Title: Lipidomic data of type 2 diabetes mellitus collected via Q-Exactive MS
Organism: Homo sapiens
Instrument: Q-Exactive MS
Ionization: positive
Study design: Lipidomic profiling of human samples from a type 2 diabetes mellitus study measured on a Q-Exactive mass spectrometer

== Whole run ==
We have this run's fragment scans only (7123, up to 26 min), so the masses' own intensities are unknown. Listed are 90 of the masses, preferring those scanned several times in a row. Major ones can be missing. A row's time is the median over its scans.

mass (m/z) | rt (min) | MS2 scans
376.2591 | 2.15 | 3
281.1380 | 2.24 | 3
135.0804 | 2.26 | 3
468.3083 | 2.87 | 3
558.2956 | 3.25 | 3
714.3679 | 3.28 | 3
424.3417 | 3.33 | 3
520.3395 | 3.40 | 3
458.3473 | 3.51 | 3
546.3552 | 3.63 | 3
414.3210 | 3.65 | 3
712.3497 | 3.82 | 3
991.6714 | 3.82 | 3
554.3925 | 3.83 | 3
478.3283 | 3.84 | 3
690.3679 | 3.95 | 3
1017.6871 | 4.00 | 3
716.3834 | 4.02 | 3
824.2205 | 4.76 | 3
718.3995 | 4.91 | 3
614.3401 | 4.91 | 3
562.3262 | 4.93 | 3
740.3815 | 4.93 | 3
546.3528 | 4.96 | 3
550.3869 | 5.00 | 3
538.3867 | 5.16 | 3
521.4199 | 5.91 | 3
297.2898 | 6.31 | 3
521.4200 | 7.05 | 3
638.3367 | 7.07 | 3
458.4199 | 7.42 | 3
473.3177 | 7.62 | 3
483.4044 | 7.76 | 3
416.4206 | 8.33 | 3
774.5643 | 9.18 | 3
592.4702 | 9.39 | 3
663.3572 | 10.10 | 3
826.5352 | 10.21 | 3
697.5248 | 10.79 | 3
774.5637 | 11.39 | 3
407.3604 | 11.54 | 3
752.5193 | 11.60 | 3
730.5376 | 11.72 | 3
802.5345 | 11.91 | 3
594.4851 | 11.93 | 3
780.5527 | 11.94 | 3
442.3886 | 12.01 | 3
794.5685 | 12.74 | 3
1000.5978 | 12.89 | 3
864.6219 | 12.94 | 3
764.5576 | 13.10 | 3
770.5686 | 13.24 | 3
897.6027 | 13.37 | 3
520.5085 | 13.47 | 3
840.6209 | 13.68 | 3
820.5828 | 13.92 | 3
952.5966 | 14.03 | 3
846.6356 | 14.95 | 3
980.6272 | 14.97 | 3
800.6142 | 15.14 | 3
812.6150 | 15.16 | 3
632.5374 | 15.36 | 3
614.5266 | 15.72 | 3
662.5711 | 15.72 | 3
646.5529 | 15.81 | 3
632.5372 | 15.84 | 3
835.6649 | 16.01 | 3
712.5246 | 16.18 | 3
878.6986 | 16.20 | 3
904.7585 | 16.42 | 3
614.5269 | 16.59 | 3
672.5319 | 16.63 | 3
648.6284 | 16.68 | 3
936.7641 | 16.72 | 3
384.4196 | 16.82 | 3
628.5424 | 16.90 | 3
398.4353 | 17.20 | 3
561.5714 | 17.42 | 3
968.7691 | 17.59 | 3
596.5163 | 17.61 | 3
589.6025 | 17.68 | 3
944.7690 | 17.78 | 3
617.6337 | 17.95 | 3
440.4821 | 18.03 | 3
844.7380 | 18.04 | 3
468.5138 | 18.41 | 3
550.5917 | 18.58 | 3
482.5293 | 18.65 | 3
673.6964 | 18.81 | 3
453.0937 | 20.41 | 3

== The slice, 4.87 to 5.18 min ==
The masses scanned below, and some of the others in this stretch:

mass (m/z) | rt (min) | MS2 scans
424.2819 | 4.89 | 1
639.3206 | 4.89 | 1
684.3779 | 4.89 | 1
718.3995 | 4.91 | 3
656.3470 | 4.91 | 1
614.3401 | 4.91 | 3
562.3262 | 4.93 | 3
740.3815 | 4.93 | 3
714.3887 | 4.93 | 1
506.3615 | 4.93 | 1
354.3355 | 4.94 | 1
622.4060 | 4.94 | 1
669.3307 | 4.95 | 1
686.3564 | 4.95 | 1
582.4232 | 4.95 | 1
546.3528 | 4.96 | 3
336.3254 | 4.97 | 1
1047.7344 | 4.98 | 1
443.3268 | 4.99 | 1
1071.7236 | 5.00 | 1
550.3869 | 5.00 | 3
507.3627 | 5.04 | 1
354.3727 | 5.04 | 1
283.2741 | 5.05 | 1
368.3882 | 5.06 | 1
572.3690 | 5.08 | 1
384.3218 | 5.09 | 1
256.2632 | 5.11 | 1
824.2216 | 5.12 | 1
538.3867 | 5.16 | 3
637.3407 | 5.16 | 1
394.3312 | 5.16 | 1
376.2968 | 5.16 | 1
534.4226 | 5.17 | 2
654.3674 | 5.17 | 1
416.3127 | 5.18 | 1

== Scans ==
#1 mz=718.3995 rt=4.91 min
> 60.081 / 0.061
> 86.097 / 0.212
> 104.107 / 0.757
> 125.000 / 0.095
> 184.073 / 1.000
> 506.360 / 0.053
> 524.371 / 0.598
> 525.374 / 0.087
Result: By mass alone: 104.107 C5H14NO+, 86.097 C5H12N+. Commonly read as 104.107 (choline), though other structures fit.

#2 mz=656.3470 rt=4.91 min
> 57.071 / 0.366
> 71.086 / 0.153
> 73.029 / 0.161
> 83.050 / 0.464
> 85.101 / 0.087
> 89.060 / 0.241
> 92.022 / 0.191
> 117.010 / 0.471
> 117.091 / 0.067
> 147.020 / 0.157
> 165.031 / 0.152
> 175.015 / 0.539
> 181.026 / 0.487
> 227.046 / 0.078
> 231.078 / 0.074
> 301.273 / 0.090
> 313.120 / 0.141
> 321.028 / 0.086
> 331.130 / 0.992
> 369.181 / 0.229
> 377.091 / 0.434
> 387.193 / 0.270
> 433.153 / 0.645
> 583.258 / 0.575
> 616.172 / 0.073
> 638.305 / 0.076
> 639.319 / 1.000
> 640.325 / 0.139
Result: By mass alone: 117.091 C6H13O2+, 89.060 C4H9O2+, 85.101 C6H13+, 83.050 C5H7O+, 73.029 C3H5O2+, 71.086 C5H11+. Commonly read as 89.060 (polyethylene glycol unit), though other structures fit.

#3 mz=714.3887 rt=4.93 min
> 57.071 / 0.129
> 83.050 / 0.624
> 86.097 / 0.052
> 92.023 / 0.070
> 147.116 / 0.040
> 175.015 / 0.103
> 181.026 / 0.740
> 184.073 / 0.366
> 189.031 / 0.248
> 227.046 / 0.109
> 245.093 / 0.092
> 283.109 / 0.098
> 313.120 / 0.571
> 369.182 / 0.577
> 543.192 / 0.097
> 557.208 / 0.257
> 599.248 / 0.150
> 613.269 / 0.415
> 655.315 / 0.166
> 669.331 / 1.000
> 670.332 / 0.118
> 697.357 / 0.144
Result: By mass alone: 86.097 C5H12N+, 83.050 C5H7O+.

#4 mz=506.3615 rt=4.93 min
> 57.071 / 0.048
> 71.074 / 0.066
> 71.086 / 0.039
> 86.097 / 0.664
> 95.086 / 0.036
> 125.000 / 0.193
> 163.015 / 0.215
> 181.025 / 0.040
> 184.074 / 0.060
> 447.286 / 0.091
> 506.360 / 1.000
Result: Composition C26H53NO6P+; not identified further. Confidence 1.00. Class: Glycerophospholipids.
Peak formulas, by exact mass: 57.071 C4H9+ | 71.086 C5H11+ | 86.097 C5H12N+ | 95.086 C7H11+ | 125.000 C2H6O4P+ | 163.015 C5H8O4P+ | 184.074 C5H15NO4P+ | 506.360 C26H53NO6P+ precursor

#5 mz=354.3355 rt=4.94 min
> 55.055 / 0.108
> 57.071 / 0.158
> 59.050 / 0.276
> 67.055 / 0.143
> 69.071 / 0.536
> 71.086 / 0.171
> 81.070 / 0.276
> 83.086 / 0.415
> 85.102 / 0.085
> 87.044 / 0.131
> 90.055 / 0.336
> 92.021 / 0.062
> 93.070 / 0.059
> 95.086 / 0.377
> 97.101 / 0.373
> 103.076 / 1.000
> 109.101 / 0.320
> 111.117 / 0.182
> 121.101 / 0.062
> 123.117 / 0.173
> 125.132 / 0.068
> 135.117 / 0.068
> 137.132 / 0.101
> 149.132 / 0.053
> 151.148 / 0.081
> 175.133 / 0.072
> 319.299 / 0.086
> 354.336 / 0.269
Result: Composition C22H44NO2+; not identified further. Confidence 0.99.
Peak formulas, by exact mass: 55.055 C4H7+ | 57.071 C4H9+ | 59.050 C3H7O+ | 67.055 C5H7+ | 69.071 C5H9+ | 71.086 C5H11+ | 81.070 C6H9+ | 83.086 C6H11+ | 85.102 C6H13+ | 87.044 C4H7O2+ | 93.070 C7H9+ | 95.086 C7H11+ | 97.101 C7H13+ | 103.076 C5H11O2+ | 109.101 C8H13+ | 111.117 C8H15+ | 121.101 C9H13+ | 123.117 C9H15+ | 125.132 C9H17+ | 135.117 C10H15+ | 137.132 C10H17+ | 149.132 C11H17+ | 151.148 C11H19+ | 354.336 C22H44NO2+ precursor

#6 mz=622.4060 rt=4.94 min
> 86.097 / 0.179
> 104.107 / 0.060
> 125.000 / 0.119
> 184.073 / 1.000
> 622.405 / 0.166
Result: Ion C31H61NO9P+, likely [M]+ of C31H61NO9P; structure open. Confidence 0.96.
Peak formulas, by exact mass: 86.097 C5H12N+ | 104.107 C5H14NO+ | 125.000 C2H6O4P+ | 184.073 C5H15NO4P+ | 622.405 C31H61NO9P+ precursor

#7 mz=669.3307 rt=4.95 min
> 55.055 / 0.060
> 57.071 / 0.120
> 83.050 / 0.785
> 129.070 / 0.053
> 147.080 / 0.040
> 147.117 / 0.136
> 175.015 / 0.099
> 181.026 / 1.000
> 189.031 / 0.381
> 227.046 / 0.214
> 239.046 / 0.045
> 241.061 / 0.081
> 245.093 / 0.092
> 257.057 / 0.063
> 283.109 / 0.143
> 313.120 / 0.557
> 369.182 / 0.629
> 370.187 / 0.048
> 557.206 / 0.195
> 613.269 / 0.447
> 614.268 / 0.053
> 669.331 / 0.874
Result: Ion C34H55O9P2+, likely [M+H]+ of C34H54O9P2; structure open. Confidence 0.85.
Structure candidates for C34H54O9P2 [M+H]+, most likely first: COP(=O)(OCC1(CO)COP(=O)(Oc2ccc(C(C)(C)C)cc2C(C)(C)C)OC1)Oc1ccc(C(C)(C)C)cc1C(C)(C)C (in silico), p=0.19 | other, p=0.81
Peak formulas, by exact mass: 55.055 C4H7+ | 57.071 C4H9+ | 83.050 C5H7O+ | 129.070 C10H9+ | 147.080 C10H11O+ | 147.117 C11H15+ | 175.015 C6H8O4P+ | 181.026 C5H10O5P+ | 189.031 C7H10O4P+ | 227.046 C10H12O4P+ | 257.057 C11H14O5P+ | 283.109 C14H20O4P+ | 557.206 C26H39O9P2+ loss of C8H16 | 613.269 C30H47O9P2+ loss of C4H8 | 669.331 C34H55O9P2+ precursor

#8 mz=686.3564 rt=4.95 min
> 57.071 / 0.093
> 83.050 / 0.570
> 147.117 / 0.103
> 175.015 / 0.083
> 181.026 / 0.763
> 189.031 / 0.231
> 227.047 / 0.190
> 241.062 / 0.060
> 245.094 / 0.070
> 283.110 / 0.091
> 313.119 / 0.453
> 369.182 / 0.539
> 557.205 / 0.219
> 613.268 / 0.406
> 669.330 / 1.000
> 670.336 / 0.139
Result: Appears at about the same time as scan 7, and together they fit one molecule, C34H54O9P2, as [M+H]+ there and [M+NH4]+ here. So this ion is probably C34H58NO9P2+.

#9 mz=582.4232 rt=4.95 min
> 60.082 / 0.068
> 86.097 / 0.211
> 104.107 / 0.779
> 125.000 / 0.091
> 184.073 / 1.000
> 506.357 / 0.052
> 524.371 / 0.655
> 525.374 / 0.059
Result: By mass alone: 104.107 C5H14NO+, 86.097 C5H12N+. Commonly read as 104.107 (choline), though other structures fit.

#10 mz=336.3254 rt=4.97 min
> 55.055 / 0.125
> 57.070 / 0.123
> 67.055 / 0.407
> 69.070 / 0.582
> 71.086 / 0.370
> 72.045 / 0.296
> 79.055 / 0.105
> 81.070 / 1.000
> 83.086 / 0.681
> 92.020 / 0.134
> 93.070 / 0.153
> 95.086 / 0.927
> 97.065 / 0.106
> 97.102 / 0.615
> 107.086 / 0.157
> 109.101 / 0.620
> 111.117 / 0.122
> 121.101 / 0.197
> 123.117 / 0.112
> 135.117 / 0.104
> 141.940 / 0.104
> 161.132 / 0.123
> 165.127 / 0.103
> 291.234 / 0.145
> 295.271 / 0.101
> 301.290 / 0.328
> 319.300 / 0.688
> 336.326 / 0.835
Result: A weak lead: FA 22:2 amide, C22H41NO, [M+H]+. Confidence 0.89.
Peak formulas, by exact mass: 55.055 C4H7+ | 57.070 C4H9+ | 67.055 C5H7+ | 69.070 C5H9+ | 71.086 C5H11+ | 72.045 C3H6NO+ | 79.055 C6H7+ | 81.070 C6H9+ | 83.086 C6H11+ | 93.070 C7H9+ | 95.086 C7H11+ | 97.065 C6H9O+ | 97.102 C7H13+ | 107.086 C8H11+ | 109.101 C8H13+ | 111.117 C8H15+ | 121.101 C9H13+ | 123.117 C9H15+ | 135.117 C10H15+ | 161.132 C12H17+ | 301.290 C22H37+ loss of H2O + NH3 | 319.300 C22H39O+ loss of NH3 | 336.326 C22H42NO+ precursor

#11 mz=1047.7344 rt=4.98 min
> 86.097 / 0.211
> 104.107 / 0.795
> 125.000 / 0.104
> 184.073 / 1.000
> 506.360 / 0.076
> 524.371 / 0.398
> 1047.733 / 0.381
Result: Composition C52H109N2O14P2+; not identified further. Confidence 0.99.
Peak formulas, by exact mass: 86.097 C5H12N+ | 104.107 C5H14NO+ | 125.000 C2H6O4P+ | 184.073 C5H15NO4P+ | 506.360 C26H53NO6P+ | 1047.733 C52H109N2O14P2+ precursor

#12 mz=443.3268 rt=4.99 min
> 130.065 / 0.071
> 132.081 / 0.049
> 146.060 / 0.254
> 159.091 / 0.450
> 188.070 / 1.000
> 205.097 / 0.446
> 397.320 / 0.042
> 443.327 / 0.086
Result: [M+H]+ of C16:0 N-Acyl Tryptophan (C27H42N2O3); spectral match. CCCCCCCCCCCCCCCC(=O)NC(Cc1c[nH]c2ccccc12)C(=O)O Chain isomers are possible.
Peak formulas, by exact mass: 130.065 C9H8N+ | 132.081 C9H10N+ | 146.060 C9H8NO+ | 159.091 C10H11N2+ | 188.070 C11H10NO2+ | 205.097 C11H13N2O2+ | 443.327 C27H43N2O3+ precursor

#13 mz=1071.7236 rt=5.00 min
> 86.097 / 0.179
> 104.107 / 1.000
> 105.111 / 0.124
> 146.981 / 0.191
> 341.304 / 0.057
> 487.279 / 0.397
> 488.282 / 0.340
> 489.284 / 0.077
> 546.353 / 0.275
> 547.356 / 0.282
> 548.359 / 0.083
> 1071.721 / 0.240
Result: Tentative composition C52H108N2NaO14P2+. What was isolated is the M+2 isotope of that ion. Confidence 0.90.

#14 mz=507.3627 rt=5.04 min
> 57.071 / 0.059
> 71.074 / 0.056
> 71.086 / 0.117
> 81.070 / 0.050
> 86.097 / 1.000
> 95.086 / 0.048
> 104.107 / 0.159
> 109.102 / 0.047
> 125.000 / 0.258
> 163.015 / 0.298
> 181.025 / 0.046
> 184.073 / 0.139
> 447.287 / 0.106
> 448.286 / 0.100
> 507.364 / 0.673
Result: Tentative composition C26H53NO6P+. What was isolated is the M+1 isotope of that ion. Confidence 0.67.

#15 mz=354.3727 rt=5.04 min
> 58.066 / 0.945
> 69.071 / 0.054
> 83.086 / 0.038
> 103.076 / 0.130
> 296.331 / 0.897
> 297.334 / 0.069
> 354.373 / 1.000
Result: Ion C23H48NO+, likely [M+H]+ of C23H47NO; structure open. A better scan would help confirm this. Confidence 0.72.
Peak formulas, by exact mass: 58.066 C3H8N+ | 69.071 C5H9+ | 83.086 C6H11+ | 296.331 C20H42N+ loss of C3H6O | 354.373 C23H48NO+ precursor

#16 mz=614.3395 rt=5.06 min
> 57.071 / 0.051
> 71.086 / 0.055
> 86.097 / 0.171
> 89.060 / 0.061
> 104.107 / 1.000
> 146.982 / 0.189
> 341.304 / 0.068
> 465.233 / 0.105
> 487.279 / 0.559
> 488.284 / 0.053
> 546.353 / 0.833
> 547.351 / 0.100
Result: By mass alone: 104.107 C5H14NO+, 89.060 C4H9O2+, 86.097 C5H12N+, 71.086 C5H11+. Commonly read as 104.107 (choline), 86.097 (leucine or isoleucine immonium), though other structures fit.

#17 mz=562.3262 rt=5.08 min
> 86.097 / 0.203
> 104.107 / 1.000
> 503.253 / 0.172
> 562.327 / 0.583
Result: A weak lead: LPC 18:0, C26H54NO7P, [M+K]+. Confidence 0.56.
Peak formulas, by exact mass: 86.097 C5H12N+ | 104.107 C5H14NO+ | 503.253 C23H45KO7P+ loss of C3H9N | 562.327 C26H54KNO7P+ precursor

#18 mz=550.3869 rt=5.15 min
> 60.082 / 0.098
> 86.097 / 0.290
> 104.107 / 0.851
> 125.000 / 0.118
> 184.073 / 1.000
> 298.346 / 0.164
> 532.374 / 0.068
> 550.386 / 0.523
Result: LPC 20:1, C28H56NO7P, [M+H]+; lysophosphatidylcholine by its class-specific fragments.
Peak formulas, by exact mass: 60.082 C3H10N+ | 86.097 C5H12N+ | 104.107 C5H14NO+ | 125.000 C2H6O4P+ | 184.073 C5H15NO4P+ | 550.386 C28H57NO7P+ precursor

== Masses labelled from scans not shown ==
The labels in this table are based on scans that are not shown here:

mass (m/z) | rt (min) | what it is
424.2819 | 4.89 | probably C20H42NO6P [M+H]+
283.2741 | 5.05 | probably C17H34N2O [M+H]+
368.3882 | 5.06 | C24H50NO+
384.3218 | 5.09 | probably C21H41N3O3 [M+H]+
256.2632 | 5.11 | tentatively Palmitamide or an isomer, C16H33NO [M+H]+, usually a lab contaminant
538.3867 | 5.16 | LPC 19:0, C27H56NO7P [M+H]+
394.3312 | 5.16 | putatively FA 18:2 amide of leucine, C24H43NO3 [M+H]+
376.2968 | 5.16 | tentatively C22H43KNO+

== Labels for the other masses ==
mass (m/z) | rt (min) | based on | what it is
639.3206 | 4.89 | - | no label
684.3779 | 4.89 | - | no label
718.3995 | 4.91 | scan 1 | no label
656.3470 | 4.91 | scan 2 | no label
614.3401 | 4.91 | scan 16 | no label
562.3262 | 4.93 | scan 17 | tentatively LPC 18:0, C26H54NO7P [M+K]+
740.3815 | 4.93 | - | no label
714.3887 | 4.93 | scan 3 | no label
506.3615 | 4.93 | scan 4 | C26H53NO6P+
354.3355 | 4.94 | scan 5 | C22H44NO2+
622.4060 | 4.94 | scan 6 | probably C31H61NO9P [M]+
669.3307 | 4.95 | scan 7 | probably C34H54O9P2 [M+H]+
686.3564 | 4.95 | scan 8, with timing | probably [M+NH4]+ of the molecule that gives 669.3307 (C34H54O9P2)
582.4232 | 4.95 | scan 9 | no label
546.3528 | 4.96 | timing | probably [M+Na]+ of the molecule that gives 562.3262 (tentatively LPC 18:0)
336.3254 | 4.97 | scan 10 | tentatively FA 22:2 amide, C22H41NO [M+H]+, usually a lab contaminant
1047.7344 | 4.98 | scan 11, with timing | probably [2M+H]+ of the molecule that gives 562.3262 (tentatively LPC 18:0)
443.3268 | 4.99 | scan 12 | putatively C16:0 N-Acyl Tryptophan or an isomer, C27H42N2O3 [M+H]+
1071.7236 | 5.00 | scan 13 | perhaps an isotope peak of C52H108N2NaO14P2+
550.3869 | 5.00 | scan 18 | LPC 20:1, C28H56NO7P [M+H]+
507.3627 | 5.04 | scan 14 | perhaps an isotope peak of C26H53NO6P+
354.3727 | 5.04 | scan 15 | probably C23H47NO [M+H]+
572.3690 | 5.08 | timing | probably [M+Na]+ of the molecule that gives 550.3869 (LPC 20:1)
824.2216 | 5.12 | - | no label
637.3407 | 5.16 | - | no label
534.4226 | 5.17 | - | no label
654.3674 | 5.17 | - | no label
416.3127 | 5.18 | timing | probably [M+Na]+ of the molecule that gives 394.3312 (putatively FA 18:2 amide of leucine)

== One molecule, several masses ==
- At 4.93 min, 3 masses probably come from one molecule, tentatively LPC 18:0 (C26H54NO7P): 562.3262 [M+K]+, 546.3528 [M+Na]+ and 1047.7344 [2M+H]+.
- At 4.95 min, 2 masses probably come from one molecule, C34H54O9P2: 669.3307 [M+H]+ and 686.3564 [M+NH4]+.
- At 5.00 min, 2 masses probably come from one molecule, LPC 20:1 (C28H56NO7P): 550.3869 [M+H]+ and 572.3690 [M+Na]+.
- At 5.16 min, 2 masses probably come from one molecule, putatively FA 18:2 amide of leucine (C24H43NO3): 394.3312 [M+H]+ and 416.3127 [M+Na]+.